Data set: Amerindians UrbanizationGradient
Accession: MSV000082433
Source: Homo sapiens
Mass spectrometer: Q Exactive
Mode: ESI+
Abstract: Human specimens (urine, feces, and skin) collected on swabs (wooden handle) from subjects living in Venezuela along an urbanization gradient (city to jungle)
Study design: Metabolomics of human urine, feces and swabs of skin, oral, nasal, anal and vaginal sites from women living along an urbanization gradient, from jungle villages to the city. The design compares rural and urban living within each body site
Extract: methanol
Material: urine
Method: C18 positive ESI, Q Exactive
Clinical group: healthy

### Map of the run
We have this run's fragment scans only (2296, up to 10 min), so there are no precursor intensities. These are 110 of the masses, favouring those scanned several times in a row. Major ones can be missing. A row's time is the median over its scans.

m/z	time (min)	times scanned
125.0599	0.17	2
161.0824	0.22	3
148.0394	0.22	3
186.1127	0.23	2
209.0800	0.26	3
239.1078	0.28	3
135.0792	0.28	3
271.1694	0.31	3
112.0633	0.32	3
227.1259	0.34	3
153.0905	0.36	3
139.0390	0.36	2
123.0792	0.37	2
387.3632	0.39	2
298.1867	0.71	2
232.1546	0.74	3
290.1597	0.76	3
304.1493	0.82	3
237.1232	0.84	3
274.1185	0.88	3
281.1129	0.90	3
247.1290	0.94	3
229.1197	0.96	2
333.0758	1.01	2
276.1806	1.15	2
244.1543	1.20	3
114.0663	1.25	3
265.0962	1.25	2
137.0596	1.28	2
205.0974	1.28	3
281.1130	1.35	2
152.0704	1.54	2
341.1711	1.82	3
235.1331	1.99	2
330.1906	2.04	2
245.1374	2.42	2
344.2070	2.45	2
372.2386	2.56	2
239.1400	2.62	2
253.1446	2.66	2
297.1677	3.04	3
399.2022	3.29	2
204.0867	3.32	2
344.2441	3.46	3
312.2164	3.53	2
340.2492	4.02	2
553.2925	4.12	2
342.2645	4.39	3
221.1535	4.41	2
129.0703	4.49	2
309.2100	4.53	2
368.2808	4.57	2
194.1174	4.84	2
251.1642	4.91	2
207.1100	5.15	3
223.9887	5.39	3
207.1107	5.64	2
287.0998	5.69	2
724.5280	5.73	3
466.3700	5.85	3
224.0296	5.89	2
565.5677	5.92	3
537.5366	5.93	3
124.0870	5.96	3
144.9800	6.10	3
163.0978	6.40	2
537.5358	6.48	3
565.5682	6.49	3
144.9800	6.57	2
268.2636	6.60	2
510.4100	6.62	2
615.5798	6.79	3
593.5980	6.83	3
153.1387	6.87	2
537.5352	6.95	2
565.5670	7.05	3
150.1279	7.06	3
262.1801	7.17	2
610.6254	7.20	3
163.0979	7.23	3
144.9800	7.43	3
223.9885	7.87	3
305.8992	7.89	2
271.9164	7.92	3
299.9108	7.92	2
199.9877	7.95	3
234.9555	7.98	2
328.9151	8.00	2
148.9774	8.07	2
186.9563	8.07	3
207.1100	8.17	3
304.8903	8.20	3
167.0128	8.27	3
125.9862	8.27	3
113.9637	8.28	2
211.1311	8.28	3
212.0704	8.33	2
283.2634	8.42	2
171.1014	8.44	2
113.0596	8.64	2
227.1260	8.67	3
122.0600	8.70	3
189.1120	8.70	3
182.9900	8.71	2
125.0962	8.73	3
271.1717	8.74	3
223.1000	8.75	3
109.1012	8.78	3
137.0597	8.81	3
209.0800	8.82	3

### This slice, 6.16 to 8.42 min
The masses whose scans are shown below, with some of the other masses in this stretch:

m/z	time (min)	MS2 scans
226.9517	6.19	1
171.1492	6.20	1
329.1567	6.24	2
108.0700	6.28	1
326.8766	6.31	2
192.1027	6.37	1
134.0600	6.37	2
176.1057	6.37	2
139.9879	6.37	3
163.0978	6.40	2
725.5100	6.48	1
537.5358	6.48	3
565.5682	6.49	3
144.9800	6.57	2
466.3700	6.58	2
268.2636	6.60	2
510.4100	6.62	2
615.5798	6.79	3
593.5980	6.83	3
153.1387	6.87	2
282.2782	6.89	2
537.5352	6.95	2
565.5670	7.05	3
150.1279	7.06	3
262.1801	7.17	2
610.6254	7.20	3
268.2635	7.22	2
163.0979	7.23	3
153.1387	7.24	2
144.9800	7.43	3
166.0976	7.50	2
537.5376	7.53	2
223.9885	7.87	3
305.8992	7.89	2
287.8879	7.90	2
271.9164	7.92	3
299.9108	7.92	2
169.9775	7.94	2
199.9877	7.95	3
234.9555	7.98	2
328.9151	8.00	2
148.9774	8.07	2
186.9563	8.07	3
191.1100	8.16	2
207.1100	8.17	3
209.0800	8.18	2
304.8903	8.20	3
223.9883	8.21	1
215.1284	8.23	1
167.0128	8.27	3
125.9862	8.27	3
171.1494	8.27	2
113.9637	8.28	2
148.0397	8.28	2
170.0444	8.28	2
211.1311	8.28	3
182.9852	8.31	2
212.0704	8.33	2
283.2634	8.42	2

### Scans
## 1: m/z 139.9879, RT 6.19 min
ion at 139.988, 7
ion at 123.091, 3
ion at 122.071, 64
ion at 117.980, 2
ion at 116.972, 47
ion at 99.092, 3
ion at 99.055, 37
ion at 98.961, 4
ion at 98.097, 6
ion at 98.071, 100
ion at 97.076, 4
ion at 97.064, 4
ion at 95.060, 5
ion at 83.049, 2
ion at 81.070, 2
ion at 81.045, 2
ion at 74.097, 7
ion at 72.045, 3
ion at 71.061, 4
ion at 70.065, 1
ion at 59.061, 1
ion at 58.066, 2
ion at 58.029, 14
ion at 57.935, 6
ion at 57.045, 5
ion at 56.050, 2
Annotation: Not annotated.

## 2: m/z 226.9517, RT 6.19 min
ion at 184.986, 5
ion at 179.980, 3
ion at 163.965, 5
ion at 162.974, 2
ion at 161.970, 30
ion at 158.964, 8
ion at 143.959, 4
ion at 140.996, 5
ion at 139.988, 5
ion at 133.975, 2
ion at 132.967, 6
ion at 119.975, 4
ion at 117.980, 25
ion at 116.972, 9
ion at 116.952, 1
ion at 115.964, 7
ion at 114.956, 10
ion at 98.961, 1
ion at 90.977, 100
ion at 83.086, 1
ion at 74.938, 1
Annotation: Reads as salt cluster ion.

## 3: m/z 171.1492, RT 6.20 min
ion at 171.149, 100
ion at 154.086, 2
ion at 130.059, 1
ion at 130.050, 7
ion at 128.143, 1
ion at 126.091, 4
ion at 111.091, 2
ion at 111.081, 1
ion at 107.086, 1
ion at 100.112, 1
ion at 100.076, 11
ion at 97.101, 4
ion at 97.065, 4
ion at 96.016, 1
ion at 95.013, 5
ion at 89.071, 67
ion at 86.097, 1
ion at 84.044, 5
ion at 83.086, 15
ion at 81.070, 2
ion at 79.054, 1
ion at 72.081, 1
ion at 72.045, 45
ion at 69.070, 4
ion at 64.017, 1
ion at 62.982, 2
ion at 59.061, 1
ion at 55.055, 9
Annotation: [M+H]+ of C9H18N2O; a weak lead is 3-Cyclohexyl-1,1-dimethylurea, CN(C)C(=O)NC1CCCCC1 or something close to it.
Structure candidates for C9H18N2O [M+H]+, most likely first: 46% 3-Cyclohexyl-1,1-dimethylurea, CN(C)C(=O)NC1CCCCC1; 54% other
Fragment ions: 171.149 = precursor; 126.091 = C7H12NO+; 100.076 = C5H10NO+; 97.101 = C7H13+; 97.065 = C6H9O+; 89.071 = C3H9N2O+; 84.044 = C4H6NO+; 83.086 = C6H11+; 72.045 = C3H6NO+; 69.070 = C5H9+; 55.055 = C4H7+

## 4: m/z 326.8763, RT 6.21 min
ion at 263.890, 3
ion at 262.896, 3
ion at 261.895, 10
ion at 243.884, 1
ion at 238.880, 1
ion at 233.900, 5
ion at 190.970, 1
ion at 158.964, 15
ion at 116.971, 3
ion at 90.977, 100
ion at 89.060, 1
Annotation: Reads as inorganic or metal-containing ion.

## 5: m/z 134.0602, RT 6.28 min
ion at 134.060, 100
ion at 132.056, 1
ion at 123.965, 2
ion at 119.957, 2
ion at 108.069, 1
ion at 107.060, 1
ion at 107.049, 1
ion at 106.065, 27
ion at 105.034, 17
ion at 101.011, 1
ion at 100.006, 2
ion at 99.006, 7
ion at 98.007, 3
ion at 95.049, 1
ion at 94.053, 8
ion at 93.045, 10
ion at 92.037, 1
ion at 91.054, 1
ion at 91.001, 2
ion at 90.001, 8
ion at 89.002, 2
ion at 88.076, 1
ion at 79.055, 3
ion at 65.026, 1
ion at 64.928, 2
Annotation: Ion C8H8NO+, likely [M+H]+ of C8H7NO; structure open.
Structure candidates for C8H7NO [M+H]+, most likely first: 31% 2-Oxindole, O=C1Cc2ccccc2N1; 10% Isoindolin-1-one, OC1=NCc2ccccc21; 9% 3-hydroxyindole, Oc1c[nH]c2ccccc12; 50% other
Fragment ions: 134.060 = precursor; 106.065 = C7H8N+; 105.034 = C7H5O+; 91.054 = C7H7+; 79.055 = C6H7+

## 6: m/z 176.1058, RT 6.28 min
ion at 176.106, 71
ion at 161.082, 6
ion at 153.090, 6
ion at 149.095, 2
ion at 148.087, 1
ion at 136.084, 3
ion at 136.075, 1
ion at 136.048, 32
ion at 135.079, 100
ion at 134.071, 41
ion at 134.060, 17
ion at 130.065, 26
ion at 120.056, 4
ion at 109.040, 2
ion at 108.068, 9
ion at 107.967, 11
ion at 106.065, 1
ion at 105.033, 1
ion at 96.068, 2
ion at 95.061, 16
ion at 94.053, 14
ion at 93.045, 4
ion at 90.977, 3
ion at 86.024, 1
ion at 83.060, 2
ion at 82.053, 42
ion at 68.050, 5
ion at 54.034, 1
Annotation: Ion formula probably C11H14NO+. The call may need more than this one scan.

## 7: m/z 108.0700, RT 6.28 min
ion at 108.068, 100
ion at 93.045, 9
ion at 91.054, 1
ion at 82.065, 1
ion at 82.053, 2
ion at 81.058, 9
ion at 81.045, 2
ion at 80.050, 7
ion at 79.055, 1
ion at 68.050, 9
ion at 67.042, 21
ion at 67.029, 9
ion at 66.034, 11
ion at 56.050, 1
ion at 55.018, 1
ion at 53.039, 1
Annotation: Small ions: 93.045 C5H5N2+, 81.045 C4H5N2+, 80.050 C5H6N+, 68.050 C4H6N+, 67.029 C3H3N2+, 66.034 C4H4N+.

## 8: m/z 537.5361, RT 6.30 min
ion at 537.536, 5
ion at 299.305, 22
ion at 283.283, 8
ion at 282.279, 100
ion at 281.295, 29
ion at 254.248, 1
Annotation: [M+H]+ of C34H68N2O2; a weak lead is N-[2-(hexadecanoylamino)ethyl]hexadecanamide, CCCCCCCCCCCCCCCC(=O)NCCNC(=O)CCCCCCCCCCCCCCC or something close to it. Likely class: Fatty Acyls.
Fragment ions: 537.536 = precursor; 299.305 = C18H39N2O+; 282.279 = C18H36NO+; 281.295 = C18H37N2+

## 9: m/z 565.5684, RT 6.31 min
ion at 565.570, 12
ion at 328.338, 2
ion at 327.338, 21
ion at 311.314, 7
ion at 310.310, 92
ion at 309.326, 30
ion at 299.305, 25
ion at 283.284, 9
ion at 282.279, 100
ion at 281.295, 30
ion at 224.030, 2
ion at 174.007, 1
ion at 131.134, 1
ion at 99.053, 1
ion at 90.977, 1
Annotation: Likely N-[2-(hexadecanoylamino)ethyl]octadecanamide, CCCCCCCCCCCCCCCCCC(=O)NCCNC(=O)CCCCCCCCCCCCCCC or a close isomer (C36H72N2O2, [M+H]+).
Fragment ions: 565.570 = precursor; 327.338 = C20H43N2O+; 310.310 = C20H40NO+; 309.326 = C20H41N2+; 299.305 = C18H39N2O+; 282.279 = C18H36NO+; 281.295 = C18H37N2+

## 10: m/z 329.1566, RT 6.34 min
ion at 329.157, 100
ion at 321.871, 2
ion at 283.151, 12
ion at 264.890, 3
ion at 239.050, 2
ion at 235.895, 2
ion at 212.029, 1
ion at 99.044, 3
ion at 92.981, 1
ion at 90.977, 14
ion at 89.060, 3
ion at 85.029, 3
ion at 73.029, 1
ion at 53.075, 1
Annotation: Ion formula probably C14H26NaO7+. Another ion of the same compound would help confirm this.

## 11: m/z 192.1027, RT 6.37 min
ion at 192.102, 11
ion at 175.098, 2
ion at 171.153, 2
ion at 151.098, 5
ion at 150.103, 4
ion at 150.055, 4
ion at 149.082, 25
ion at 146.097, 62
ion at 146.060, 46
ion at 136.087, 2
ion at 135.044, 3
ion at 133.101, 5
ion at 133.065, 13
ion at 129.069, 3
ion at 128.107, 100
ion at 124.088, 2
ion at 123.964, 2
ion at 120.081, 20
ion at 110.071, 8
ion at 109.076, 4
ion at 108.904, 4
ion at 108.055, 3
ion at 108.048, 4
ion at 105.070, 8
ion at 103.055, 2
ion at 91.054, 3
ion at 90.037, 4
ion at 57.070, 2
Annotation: Composition C11H14NO2+; not identified further.
Fragment ions: 192.102 = precursor; 146.097 = C10H12N+; 146.060 = C9H8NO+; 133.101 = C10H13+; 133.065 = C9H9O+; 120.081 = C8H10N+; 105.070 = C8H9+

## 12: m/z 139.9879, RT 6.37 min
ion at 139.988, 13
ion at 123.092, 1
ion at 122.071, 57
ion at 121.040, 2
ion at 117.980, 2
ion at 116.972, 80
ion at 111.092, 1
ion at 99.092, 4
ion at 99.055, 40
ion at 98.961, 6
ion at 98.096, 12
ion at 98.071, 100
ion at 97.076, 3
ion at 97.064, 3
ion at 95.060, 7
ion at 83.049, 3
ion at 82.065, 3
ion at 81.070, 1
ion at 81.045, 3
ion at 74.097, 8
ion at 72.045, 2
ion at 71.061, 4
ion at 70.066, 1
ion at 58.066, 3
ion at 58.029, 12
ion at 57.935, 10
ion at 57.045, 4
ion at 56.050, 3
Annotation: No confident match or formula.

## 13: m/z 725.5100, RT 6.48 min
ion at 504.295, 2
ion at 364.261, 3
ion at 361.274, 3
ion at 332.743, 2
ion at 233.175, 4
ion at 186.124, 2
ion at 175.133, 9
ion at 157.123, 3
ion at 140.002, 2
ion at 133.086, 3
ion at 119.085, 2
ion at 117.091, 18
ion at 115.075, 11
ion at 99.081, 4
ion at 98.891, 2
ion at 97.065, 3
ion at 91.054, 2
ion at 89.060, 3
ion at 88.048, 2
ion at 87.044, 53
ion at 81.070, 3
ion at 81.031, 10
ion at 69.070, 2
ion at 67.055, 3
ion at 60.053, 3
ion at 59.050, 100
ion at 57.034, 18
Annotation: Candidate ion formulas, none certain: C41H74O8P+, score 0.51; C43H69N2O7+, score 0.09. Top candidate: [M+H]+ of C41H73O8P. Assuming C41H74O8P+: assigned product ions: 175.133 C9H19O3+, 117.091 C6H13O2+, 115.075 C6H11O2+, 87.044 C4H7O2+, 59.050 C3H7O+, 57.034 C3H5O+.

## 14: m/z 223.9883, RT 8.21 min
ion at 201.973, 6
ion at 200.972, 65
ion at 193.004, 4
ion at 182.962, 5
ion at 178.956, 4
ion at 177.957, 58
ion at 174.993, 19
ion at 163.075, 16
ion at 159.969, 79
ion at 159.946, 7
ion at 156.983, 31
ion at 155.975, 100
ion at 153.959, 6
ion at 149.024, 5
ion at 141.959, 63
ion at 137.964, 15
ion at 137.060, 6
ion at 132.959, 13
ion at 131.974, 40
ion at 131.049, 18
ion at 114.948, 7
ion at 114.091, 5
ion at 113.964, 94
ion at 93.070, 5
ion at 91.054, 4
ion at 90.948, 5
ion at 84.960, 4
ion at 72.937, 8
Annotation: Reads as inorganic or metal-containing ion.

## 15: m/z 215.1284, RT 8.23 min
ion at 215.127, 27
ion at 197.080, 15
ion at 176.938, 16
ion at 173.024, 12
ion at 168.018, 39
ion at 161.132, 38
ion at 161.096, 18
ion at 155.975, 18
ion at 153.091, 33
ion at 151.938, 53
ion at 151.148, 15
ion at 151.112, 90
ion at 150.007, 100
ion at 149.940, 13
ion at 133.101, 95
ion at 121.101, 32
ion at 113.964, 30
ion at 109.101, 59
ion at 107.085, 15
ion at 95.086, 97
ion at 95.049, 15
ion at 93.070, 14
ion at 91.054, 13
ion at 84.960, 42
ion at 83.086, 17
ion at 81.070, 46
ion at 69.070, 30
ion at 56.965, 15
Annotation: Ion C11H19O4+, likely [M+H]+ of C11H18O4; structure open. This scan alone may not settle the call.
Fragment ions: 215.127 = precursor; 161.096 = C11H13O+; 153.091 = C9H13O2+; 151.112 = C10H15O+; 133.101 = C10H13+; 121.101 = C9H13+; 109.101 = C8H13+; 107.085 = C8H11+; 95.086 = C7H11+; 95.049 = C6H7O+; 93.070 = C7H9+; 91.054 = C7H7+; 83.086 = C6H11+; 81.070 = C6H9+; 69.070 = C5H9+

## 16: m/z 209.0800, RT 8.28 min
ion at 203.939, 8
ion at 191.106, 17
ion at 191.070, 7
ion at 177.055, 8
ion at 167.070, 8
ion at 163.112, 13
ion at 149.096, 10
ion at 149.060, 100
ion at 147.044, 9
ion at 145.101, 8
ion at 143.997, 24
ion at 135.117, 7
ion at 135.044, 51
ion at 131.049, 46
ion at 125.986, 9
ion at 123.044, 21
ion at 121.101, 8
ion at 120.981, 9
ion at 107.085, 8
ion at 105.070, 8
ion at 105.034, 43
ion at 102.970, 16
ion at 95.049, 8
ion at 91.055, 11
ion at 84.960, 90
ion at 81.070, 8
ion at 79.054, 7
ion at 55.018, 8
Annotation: Ion formula probably C11H13O4+. This scan alone may not settle the call.
Fragment ions: 191.070 = C11H11O3+; 177.055 = C10H9O3+; 167.070 = C9H11O3+; 149.060 = C9H9O2+; 147.044 = C9H7O2+; 135.044 = C8H7O2+; 131.049 = C9H7O+; 123.044 = C7H7O2+; 121.101 = C9H13+; 107.085 = C8H11+; 105.070 = C8H9+; 105.034 = C7H5O+; 95.049 = C6H7O+; 91.055 = C7H7+; 81.070 = C6H9+; 79.054 = C6H7+; 55.018 = C3H3O+

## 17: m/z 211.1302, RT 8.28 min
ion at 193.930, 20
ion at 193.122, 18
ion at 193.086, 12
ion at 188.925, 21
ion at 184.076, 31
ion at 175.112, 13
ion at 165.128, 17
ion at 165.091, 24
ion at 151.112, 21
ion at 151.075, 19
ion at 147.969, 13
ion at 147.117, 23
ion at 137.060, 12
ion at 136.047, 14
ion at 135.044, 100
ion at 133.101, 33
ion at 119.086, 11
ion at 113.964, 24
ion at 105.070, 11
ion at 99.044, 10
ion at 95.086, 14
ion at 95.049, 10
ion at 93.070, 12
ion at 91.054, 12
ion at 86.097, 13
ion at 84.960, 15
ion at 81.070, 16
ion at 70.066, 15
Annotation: Small ions: 86.097 C5H12N+.

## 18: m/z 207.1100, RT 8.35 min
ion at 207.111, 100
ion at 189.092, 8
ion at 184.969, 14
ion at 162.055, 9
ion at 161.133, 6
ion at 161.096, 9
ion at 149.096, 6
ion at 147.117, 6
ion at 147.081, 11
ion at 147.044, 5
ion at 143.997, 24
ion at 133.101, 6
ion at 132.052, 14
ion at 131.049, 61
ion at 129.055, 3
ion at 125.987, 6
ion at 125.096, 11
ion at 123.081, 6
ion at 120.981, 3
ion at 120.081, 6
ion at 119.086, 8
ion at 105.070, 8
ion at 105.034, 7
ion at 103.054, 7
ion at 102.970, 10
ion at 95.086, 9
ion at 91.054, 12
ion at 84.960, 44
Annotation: Ion formula probably C9H16N2NaO2+. Another ion of the same compound would help confirm this. Much of the strong signal is not assigned to this ion.

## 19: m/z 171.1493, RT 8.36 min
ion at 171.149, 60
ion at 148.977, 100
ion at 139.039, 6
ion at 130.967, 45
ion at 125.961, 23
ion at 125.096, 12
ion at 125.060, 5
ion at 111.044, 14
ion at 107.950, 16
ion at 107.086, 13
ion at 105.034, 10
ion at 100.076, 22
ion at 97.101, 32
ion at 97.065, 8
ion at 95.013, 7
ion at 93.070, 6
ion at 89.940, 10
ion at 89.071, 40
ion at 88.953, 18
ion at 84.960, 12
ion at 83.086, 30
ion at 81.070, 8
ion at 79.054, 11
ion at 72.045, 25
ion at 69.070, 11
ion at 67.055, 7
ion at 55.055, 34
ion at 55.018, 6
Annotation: Ion formula probably C9H19N2O+.

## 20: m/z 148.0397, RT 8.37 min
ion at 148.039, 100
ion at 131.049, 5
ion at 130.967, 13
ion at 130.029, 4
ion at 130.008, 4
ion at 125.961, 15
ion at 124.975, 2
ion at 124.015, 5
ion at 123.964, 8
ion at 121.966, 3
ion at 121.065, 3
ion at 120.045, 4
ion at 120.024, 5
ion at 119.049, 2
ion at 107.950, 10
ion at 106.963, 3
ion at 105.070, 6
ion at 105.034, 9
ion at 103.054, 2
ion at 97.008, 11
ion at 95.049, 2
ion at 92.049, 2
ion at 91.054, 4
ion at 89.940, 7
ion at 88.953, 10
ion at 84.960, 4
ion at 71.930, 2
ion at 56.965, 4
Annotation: Composition C8H6NO2+; not identified further. This scan alone may not settle the call.

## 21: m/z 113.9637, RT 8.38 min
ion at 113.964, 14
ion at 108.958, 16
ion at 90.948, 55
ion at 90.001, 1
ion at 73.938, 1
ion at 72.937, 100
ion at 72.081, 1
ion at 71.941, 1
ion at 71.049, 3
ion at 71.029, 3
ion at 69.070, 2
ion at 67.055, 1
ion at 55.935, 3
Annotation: Reads as iron adduct ion (FeC2H4NO+).

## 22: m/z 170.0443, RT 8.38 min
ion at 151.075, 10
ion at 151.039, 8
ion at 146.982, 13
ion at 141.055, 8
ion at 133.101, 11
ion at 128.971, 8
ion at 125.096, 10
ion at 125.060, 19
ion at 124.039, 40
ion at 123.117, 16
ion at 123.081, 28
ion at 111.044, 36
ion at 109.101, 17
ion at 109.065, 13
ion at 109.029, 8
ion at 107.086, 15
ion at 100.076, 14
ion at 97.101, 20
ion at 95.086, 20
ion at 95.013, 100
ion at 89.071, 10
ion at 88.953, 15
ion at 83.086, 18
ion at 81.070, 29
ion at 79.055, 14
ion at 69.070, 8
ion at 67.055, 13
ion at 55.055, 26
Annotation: Composition C7H8NO4+; not identified further. This scan alone may not settle the call. Much of the strong signal is not assigned to this ion.

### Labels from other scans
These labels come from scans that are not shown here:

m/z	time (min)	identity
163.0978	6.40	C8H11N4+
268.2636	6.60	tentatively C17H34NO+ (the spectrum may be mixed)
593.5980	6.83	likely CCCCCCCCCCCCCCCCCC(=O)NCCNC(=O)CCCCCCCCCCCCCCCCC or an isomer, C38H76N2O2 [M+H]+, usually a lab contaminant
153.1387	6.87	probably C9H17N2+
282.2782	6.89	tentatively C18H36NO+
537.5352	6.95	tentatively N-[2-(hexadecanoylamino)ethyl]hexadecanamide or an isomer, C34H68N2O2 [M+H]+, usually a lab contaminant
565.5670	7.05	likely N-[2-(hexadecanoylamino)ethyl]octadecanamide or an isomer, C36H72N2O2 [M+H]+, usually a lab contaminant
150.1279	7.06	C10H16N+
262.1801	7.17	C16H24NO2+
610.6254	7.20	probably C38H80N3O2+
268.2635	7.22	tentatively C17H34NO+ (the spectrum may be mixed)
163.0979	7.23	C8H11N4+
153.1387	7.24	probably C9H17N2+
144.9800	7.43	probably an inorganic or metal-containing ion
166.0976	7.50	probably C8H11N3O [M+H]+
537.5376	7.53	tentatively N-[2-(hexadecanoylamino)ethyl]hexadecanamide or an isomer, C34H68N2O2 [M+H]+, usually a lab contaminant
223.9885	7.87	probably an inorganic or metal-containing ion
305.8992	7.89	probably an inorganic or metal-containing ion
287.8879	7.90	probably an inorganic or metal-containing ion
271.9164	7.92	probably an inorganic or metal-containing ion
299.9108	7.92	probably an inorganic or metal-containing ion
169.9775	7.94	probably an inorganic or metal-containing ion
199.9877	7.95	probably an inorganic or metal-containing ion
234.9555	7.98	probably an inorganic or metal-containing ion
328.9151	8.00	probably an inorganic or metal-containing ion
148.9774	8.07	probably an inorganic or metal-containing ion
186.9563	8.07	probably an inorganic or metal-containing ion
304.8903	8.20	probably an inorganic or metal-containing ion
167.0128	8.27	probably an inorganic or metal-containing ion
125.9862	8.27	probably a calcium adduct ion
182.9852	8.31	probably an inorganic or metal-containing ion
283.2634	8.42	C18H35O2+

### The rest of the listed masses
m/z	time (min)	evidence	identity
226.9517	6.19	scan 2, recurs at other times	probably a salt cluster ion (perhaps background, or a peak's tail)
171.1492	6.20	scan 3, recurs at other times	tentatively 3-Cyclohexyl-1,1-dimethylurea or an isomer, C9H18N2O [M+H]+ (perhaps background, or a peak's tail)
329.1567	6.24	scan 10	tentatively C14H26NaO7+
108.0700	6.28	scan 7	not assigned
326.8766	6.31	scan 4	probably an inorganic or metal-containing ion
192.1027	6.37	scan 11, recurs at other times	C11H14NO2+ (perhaps background, or a peak's tail)
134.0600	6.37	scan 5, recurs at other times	probably C8H7NO [M+H]+ (perhaps background, or a peak's tail)
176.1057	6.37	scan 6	tentatively C11H14NO+
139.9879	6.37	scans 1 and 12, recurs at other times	not assigned (perhaps background, or a peak's tail)
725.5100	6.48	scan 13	not assigned
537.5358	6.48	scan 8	tentatively N-[2-(hexadecanoylamino)ethyl]hexadecanamide or an isomer, C34H68N2O2 [M+H]+, usually a lab contaminant
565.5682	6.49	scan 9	likely N-[2-(hexadecanoylamino)ethyl]octadecanamide or an isomer, C36H72N2O2 [M+H]+, usually a lab contaminant
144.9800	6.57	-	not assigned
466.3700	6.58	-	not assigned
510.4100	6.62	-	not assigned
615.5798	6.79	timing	probably [M+Na]+ of the molecule that gives 593.5980 (C38H76N2O2), usually a lab contaminant
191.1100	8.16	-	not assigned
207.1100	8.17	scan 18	tentatively C9H16N2NaO2+ (the spectrum may be mixed)
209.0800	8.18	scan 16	tentatively C11H13O4+
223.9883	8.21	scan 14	probably an inorganic or metal-containing ion
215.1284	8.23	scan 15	probably C11H18O4 [M+H]+
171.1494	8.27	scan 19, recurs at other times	tentatively C9H19N2O+ (perhaps background, or a peak's tail)
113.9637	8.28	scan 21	probably an iron adduct ion
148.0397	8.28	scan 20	probably C8H6NO2+
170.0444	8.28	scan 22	probably C7H8NO4+ (the spectrum may be mixed)
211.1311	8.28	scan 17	not assigned
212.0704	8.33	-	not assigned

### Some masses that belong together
- At 6.83 min, 2 masses probably come from one molecule, likely CCCCCCCCCCCCCCCCCC(=O)NCCNC(=O)CCCCCCCCCCCCCCCCC or an isomer (C38H76N2O2), usually a lab contaminant: 593.5980 [M+H]+ and 615.5798 [M+Na]+.